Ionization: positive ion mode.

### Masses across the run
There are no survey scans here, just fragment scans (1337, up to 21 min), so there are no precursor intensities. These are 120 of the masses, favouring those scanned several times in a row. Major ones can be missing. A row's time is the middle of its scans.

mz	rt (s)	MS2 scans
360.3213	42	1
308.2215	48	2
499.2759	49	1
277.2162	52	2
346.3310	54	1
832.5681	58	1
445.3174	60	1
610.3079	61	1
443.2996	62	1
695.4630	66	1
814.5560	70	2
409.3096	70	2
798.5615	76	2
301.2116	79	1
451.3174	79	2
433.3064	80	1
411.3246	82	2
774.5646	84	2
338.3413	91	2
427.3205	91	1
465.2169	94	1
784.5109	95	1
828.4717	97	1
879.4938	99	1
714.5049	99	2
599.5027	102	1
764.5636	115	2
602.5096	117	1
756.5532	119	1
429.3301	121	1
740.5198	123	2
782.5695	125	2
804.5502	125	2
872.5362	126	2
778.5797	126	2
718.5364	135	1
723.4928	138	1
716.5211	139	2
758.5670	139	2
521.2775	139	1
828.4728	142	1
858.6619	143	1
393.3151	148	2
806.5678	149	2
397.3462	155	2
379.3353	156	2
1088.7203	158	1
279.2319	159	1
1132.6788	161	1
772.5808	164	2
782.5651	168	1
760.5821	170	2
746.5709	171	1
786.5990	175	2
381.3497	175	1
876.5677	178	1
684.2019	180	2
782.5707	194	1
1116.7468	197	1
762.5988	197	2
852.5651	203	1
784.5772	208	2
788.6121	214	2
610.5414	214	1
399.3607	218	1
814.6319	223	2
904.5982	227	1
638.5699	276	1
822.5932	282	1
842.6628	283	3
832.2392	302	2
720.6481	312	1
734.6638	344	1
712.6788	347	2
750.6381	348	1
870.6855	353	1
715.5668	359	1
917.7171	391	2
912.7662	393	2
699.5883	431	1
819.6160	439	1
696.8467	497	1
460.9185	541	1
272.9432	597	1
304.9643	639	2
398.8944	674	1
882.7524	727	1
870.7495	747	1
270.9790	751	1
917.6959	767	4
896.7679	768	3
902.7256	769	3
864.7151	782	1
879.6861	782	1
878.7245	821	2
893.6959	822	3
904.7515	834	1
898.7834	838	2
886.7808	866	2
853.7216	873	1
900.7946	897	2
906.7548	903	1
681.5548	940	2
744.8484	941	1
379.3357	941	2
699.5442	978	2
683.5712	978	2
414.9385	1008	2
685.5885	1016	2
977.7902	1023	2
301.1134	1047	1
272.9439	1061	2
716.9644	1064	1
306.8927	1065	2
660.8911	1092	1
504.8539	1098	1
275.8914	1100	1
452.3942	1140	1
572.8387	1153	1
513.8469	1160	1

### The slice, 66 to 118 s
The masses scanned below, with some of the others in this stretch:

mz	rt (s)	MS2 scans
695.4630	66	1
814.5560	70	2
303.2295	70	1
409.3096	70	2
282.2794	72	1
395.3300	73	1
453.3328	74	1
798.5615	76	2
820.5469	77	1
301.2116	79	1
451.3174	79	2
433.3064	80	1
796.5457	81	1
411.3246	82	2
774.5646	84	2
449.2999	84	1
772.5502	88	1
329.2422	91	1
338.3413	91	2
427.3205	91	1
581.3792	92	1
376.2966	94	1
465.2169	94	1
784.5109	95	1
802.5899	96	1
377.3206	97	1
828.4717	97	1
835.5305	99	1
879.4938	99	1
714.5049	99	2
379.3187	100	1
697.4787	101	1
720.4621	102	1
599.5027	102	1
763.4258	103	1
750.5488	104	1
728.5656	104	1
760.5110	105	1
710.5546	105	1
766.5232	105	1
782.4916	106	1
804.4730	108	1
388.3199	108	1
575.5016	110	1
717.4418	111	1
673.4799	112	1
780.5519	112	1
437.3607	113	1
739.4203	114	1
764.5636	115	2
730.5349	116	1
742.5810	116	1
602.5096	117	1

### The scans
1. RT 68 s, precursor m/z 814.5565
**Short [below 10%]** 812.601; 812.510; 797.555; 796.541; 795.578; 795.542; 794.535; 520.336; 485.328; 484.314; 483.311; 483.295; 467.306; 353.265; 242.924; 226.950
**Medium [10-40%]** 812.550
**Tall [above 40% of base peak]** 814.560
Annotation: Losses from the precursor: H2O to 796.541. No formula scored well. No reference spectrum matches.

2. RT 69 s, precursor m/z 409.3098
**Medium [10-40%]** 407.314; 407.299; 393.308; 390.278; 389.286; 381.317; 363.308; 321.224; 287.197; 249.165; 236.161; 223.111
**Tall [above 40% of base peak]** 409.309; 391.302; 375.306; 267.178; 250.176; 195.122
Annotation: No formula scored well. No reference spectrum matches.

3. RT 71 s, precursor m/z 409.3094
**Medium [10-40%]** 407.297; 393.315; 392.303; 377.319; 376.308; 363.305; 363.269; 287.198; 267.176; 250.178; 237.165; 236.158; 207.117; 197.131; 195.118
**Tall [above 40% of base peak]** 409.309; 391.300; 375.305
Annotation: Formula candidates: C28H41O2+ 0.68. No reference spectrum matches.

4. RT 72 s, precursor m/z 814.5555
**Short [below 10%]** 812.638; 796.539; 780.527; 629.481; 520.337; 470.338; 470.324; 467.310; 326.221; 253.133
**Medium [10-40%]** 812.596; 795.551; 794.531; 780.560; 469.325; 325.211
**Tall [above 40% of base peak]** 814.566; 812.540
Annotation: Losses from the precursor: H2O to 796.539, H2S to 780.560. No formula scored well. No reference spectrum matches.

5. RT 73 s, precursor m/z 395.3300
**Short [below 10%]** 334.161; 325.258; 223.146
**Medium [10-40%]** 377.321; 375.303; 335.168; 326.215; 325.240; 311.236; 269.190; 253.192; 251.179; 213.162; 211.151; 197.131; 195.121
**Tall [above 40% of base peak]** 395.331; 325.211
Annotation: Best ion formula, uncertain: C28H43O+. Much of the strong signal is not assigned to this ion.

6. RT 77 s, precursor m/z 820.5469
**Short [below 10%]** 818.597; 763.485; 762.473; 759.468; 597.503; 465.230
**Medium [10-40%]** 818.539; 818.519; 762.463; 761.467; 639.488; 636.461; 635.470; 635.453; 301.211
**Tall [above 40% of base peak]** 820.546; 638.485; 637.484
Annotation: Losses from the precursor: C3H9N to 761.467. Best ion formula, uncertain: C44H80NNaO9P+.

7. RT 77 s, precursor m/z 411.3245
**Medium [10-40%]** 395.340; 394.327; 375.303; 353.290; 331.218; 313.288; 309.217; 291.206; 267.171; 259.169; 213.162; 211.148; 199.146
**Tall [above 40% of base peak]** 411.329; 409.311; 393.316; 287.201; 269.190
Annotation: Losses from the precursor: 2 H2O to 375.303. Formula candidates: C28H43O2+ 0.63; C26H44NaO2+ 0.16. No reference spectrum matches.

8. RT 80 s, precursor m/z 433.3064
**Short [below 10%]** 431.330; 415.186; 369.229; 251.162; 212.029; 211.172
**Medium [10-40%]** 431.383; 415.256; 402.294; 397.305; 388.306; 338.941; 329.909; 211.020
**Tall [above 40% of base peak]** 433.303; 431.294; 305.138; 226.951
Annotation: No formula scored well. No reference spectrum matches.

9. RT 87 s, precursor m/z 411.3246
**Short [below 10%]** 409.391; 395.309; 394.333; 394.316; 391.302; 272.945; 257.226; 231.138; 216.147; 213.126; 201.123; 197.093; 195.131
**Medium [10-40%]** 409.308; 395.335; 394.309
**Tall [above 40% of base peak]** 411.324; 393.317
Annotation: Formula candidates: C28H43O2+ 0.66. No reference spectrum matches.

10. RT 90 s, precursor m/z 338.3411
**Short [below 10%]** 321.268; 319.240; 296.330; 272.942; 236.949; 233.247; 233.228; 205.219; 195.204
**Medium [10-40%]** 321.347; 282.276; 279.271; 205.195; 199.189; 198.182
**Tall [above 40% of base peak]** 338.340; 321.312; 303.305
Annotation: Losses from the precursor: NH3 to 321.312, C2H2O to 296.330, C4H8 to 282.276. Best ion formula, uncertain: C22H44NO+. A better scan would help confirm this.

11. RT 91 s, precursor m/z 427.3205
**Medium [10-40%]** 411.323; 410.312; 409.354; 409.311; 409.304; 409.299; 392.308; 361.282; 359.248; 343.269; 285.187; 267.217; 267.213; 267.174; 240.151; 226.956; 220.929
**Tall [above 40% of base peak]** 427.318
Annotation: Losses from the precursor: H2O to 409.304. Best ion formula, uncertain: C28H43O3+. This spectrum alone may not be enough to confirm it.

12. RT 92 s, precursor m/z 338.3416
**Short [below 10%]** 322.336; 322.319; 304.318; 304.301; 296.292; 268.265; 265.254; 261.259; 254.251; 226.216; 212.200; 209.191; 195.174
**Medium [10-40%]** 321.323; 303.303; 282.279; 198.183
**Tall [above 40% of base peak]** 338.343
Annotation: Losses from the precursor: H2O + NH3 to 303.303, C3H6 to 296.292. Best ion formula, uncertain: C22H44NO+. A better scan would help confirm this.

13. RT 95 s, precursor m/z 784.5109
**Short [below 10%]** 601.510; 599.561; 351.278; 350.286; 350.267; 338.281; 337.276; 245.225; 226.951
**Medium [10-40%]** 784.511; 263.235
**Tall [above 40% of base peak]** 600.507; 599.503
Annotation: Ion C42H75NO10P+, likely [M+H]+ of C42H74NO10P; structure open. Likely class: Glycerophospholipids.

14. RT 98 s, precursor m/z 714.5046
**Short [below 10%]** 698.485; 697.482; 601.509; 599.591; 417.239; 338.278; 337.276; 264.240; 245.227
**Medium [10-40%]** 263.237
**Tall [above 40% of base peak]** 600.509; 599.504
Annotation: The ion is C39H73NO8P+. Likely class: Glycerophospholipids.

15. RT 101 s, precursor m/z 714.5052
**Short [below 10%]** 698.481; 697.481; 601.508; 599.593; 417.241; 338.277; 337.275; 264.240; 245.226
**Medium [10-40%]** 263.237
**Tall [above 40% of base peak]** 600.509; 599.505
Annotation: The ion is C39H73NO8P+. Likely class: Glycerophospholipids.

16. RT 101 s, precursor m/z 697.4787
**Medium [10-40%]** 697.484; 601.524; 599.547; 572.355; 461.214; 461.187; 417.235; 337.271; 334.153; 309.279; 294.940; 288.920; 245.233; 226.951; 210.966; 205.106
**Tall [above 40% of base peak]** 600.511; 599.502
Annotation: Losses from the precursor: H3PO4 to 599.502. Best ion formula, uncertain: C39H70O8P+. This ion alone may not settle the call.

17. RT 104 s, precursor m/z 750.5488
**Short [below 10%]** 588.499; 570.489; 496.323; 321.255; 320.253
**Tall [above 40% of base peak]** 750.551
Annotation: Ion C41H77NNaO9+, likely [M+Na]+ of C41H77NO9; structure open. Likely class: Sphingolipids.

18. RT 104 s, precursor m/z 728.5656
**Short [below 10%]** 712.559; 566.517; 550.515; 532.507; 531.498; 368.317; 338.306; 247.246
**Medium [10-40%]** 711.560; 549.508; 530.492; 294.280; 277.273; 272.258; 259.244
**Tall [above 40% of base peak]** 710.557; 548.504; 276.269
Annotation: Comes out with scan 17, and together they fit one molecule, C41H77NO9, as [M+Na]+ there and [M+H]+ here. Likely the lipid HexCer 35:2;O3 (C41H77NO9, [M+H]+). This ion alone may not settle the call.

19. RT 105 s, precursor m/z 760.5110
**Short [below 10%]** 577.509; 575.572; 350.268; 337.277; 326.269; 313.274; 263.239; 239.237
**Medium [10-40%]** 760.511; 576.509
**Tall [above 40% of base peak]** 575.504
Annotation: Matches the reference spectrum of PS 16:0_18:2: C40H74NO10P, ion [M+H]+. Chain lengths come from the fragments; sn-positions and double-bond positions are open. (phosphatidylserine)

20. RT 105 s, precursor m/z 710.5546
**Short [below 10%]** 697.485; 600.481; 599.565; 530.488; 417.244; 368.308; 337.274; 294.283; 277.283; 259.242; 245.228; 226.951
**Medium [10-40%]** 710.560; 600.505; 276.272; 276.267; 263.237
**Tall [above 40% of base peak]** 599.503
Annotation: Comes out with scan 18, and the two masses fit one molecule, C41H77NO9, as [M+H]+ there and [M+H-H2O]+ here. From this scan alone: Formula candidates: C41H77NO6P+ 0.41. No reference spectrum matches.

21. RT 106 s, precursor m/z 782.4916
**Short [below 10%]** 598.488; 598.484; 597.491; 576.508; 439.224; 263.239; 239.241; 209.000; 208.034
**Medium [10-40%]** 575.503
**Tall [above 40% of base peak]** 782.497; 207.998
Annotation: Elutes with scan 19, and together they fit one molecule, C40H74NO10P, as [M+H]+ there and [M+Na]+ here. From this scan alone: No formula scored well. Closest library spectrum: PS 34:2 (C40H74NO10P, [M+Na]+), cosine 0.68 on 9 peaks; too weak to name it.

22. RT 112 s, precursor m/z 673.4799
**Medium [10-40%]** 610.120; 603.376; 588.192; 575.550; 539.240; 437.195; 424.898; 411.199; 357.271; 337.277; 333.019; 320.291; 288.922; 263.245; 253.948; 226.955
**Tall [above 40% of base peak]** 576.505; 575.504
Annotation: Ion C37H70O8P+, likely [M+H]+ of C37H69O8P; structure open. Much of the strong signal is not assigned to this ion.

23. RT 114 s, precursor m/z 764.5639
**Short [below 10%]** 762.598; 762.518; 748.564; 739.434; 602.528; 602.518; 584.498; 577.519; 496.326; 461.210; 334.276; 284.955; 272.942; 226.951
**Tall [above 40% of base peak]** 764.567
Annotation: Losses from the precursor: C6H12O6 to 584.498. Best ion formula, uncertain: C42H79NNaO9+. This ion alone may not settle the call.

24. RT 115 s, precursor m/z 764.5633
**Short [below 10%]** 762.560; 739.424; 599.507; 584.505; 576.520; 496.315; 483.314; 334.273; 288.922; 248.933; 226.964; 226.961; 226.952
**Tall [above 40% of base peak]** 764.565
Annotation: Best ion formula, uncertain: C42H79NNaO9+. This ion alone may not settle the call.

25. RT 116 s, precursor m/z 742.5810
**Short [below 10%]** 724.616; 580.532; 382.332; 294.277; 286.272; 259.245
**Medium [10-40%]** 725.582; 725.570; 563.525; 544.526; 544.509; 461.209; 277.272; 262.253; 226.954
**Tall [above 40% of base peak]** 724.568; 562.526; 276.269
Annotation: Losses from the precursor: H2O to 724.568. Tentatively the lipid HexCer 36:2;O3 (C42H79NO9, [M+H]+). A better scan would help confirm this.

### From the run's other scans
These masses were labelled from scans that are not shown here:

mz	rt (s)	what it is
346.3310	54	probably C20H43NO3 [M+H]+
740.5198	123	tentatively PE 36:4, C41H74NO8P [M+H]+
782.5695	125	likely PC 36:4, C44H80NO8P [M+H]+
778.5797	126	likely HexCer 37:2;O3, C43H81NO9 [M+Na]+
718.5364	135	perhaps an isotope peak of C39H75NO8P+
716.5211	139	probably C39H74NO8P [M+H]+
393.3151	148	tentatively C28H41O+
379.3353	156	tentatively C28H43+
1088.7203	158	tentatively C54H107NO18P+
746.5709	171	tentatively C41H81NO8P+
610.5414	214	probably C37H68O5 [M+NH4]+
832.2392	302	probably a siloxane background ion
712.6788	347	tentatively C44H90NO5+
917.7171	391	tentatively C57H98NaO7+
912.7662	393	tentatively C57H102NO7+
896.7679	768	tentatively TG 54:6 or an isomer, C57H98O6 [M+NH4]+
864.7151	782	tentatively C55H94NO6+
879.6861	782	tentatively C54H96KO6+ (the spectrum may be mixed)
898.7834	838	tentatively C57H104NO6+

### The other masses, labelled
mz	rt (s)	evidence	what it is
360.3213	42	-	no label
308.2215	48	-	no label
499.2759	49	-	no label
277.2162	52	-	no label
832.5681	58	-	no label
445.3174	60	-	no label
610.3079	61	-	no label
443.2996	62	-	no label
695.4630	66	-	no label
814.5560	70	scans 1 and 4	no label
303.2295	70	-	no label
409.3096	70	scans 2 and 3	no label
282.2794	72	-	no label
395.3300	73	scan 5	tentatively C28H43O+ (the spectrum may be mixed)
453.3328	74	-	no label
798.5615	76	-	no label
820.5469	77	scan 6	tentatively C44H80NNaO9P+
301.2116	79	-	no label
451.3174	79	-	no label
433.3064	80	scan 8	no label
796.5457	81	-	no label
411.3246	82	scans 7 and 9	no label
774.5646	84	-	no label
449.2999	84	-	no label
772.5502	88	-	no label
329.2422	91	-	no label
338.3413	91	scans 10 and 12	tentatively C22H44NO+
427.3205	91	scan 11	tentatively C28H43O3+
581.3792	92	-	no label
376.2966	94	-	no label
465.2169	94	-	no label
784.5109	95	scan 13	probably C42H74NO10P [M+H]+
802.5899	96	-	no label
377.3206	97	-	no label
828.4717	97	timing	probably [M+2Na-H]+ of the molecule that gives 784.5109 (C42H74NO10P)
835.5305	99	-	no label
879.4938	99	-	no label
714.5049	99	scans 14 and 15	C39H73NO8P+
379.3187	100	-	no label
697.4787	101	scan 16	tentatively C39H70O8P+
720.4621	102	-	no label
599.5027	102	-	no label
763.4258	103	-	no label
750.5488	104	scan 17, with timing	probably [M+Na]+ of the molecule that gives 728.5656 (likely HexCer 35:2;O3)
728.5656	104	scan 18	likely HexCer 35:2;O3, C41H77NO9 [M+H]+
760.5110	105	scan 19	putatively PS 16:0_18:2, C40H74NO10P [M+H]+
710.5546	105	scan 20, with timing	probably [M+H-H2O]+ of the molecule that gives 728.5656 (likely HexCer 35:2;O3)
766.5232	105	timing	probably [M+K]+ of the molecule that gives 728.5656 (likely HexCer 35:2;O3)
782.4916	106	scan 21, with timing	probably [M+Na]+ of the molecule that gives 760.5110 (putatively PS 16:0_18:2)
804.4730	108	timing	probably [M+2Na-H]+ of the molecule that gives 760.5110 (putatively PS 16:0_18:2)
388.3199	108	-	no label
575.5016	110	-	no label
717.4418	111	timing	probably [M+2Na-H]+ of the molecule that gives 673.4799 (C37H69O8P)
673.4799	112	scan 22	probably C37H69O8P [M+H]+ (the spectrum may be mixed)
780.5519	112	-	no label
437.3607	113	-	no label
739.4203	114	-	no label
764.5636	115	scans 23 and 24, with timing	probably [M+Na]+ of the molecule that gives 742.5810 (tentatively HexCer 36:2;O3)
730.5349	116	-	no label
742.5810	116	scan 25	tentatively HexCer 36:2;O3, C42H79NO9 [M+H]+
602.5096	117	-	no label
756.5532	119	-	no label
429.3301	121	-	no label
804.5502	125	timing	probably [M+Na]+ of the molecule that gives 782.5695 (likely PC 36:4)
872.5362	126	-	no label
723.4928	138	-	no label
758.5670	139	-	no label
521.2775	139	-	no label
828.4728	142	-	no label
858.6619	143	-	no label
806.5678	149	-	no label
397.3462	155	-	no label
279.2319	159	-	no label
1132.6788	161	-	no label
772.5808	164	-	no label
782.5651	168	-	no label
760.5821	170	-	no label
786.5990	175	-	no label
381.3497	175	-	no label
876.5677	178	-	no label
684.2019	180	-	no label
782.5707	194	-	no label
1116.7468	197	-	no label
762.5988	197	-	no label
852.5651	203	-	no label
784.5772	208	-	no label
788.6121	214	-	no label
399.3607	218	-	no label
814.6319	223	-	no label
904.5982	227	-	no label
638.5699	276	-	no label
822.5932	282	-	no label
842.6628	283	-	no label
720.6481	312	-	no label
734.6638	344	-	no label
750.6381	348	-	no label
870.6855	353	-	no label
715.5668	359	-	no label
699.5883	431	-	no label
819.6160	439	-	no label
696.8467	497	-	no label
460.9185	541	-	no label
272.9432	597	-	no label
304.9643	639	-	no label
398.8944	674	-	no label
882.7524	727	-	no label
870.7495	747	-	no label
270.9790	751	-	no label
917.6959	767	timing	probably [M+K]+ of the molecule that gives 896.7679 (tentatively TG 54:6 or an isomer)
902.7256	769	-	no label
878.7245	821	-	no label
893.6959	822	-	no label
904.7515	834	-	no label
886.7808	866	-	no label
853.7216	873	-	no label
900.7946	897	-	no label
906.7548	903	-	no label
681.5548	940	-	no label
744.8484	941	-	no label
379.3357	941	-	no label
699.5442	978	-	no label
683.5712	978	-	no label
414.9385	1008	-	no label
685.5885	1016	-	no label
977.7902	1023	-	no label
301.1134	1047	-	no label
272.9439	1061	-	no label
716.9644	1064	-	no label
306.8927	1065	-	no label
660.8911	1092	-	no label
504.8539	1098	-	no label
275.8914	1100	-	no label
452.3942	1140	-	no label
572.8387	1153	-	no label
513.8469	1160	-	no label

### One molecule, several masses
- At 95 s, 2 masses probably come from one molecule, C42H74NO10P: 784.5109 [M+H]+ and 828.4717 [M+2Na-H]+.
- At 104 s, 4 masses probably come from one molecule, likely HexCer 35:2;O3 (C41H77NO9): 728.5656 [M+H]+, 750.5488 [M+Na]+, 766.5232 [M+K]+ and 710.5546 [M+H-H2O]+.
- At 105 s, 3 masses probably come from one molecule, putatively PS 16:0_18:2 (C40H74NO10P): 760.5110 [M+H]+, 782.4916 [M+Na]+ and 804.4730 [M+2Na-H]+.
- At 112 s, 2 masses probably come from one molecule, C37H69O8P: 673.4799 [M+H]+ and 717.4418 [M+2Na-H]+.
- At 116 s, 2 masses probably come from one molecule, tentatively HexCer 36:2;O3 (C42H79NO9): 742.5810 [M+H]+ and 764.5636 [M+Na]+.
- At 125 s, 2 masses probably come from one molecule, likely PC 36:4 (C44H80NO8P): 782.5695 [M+H]+ and 804.5502 [M+Na]+.
- At 768 s, 2 masses probably come from one molecule, tentatively TG 54:6 or an isomer (C57H98O6): 896.7679 [M+NH4]+ and 917.6959 [M+K]+.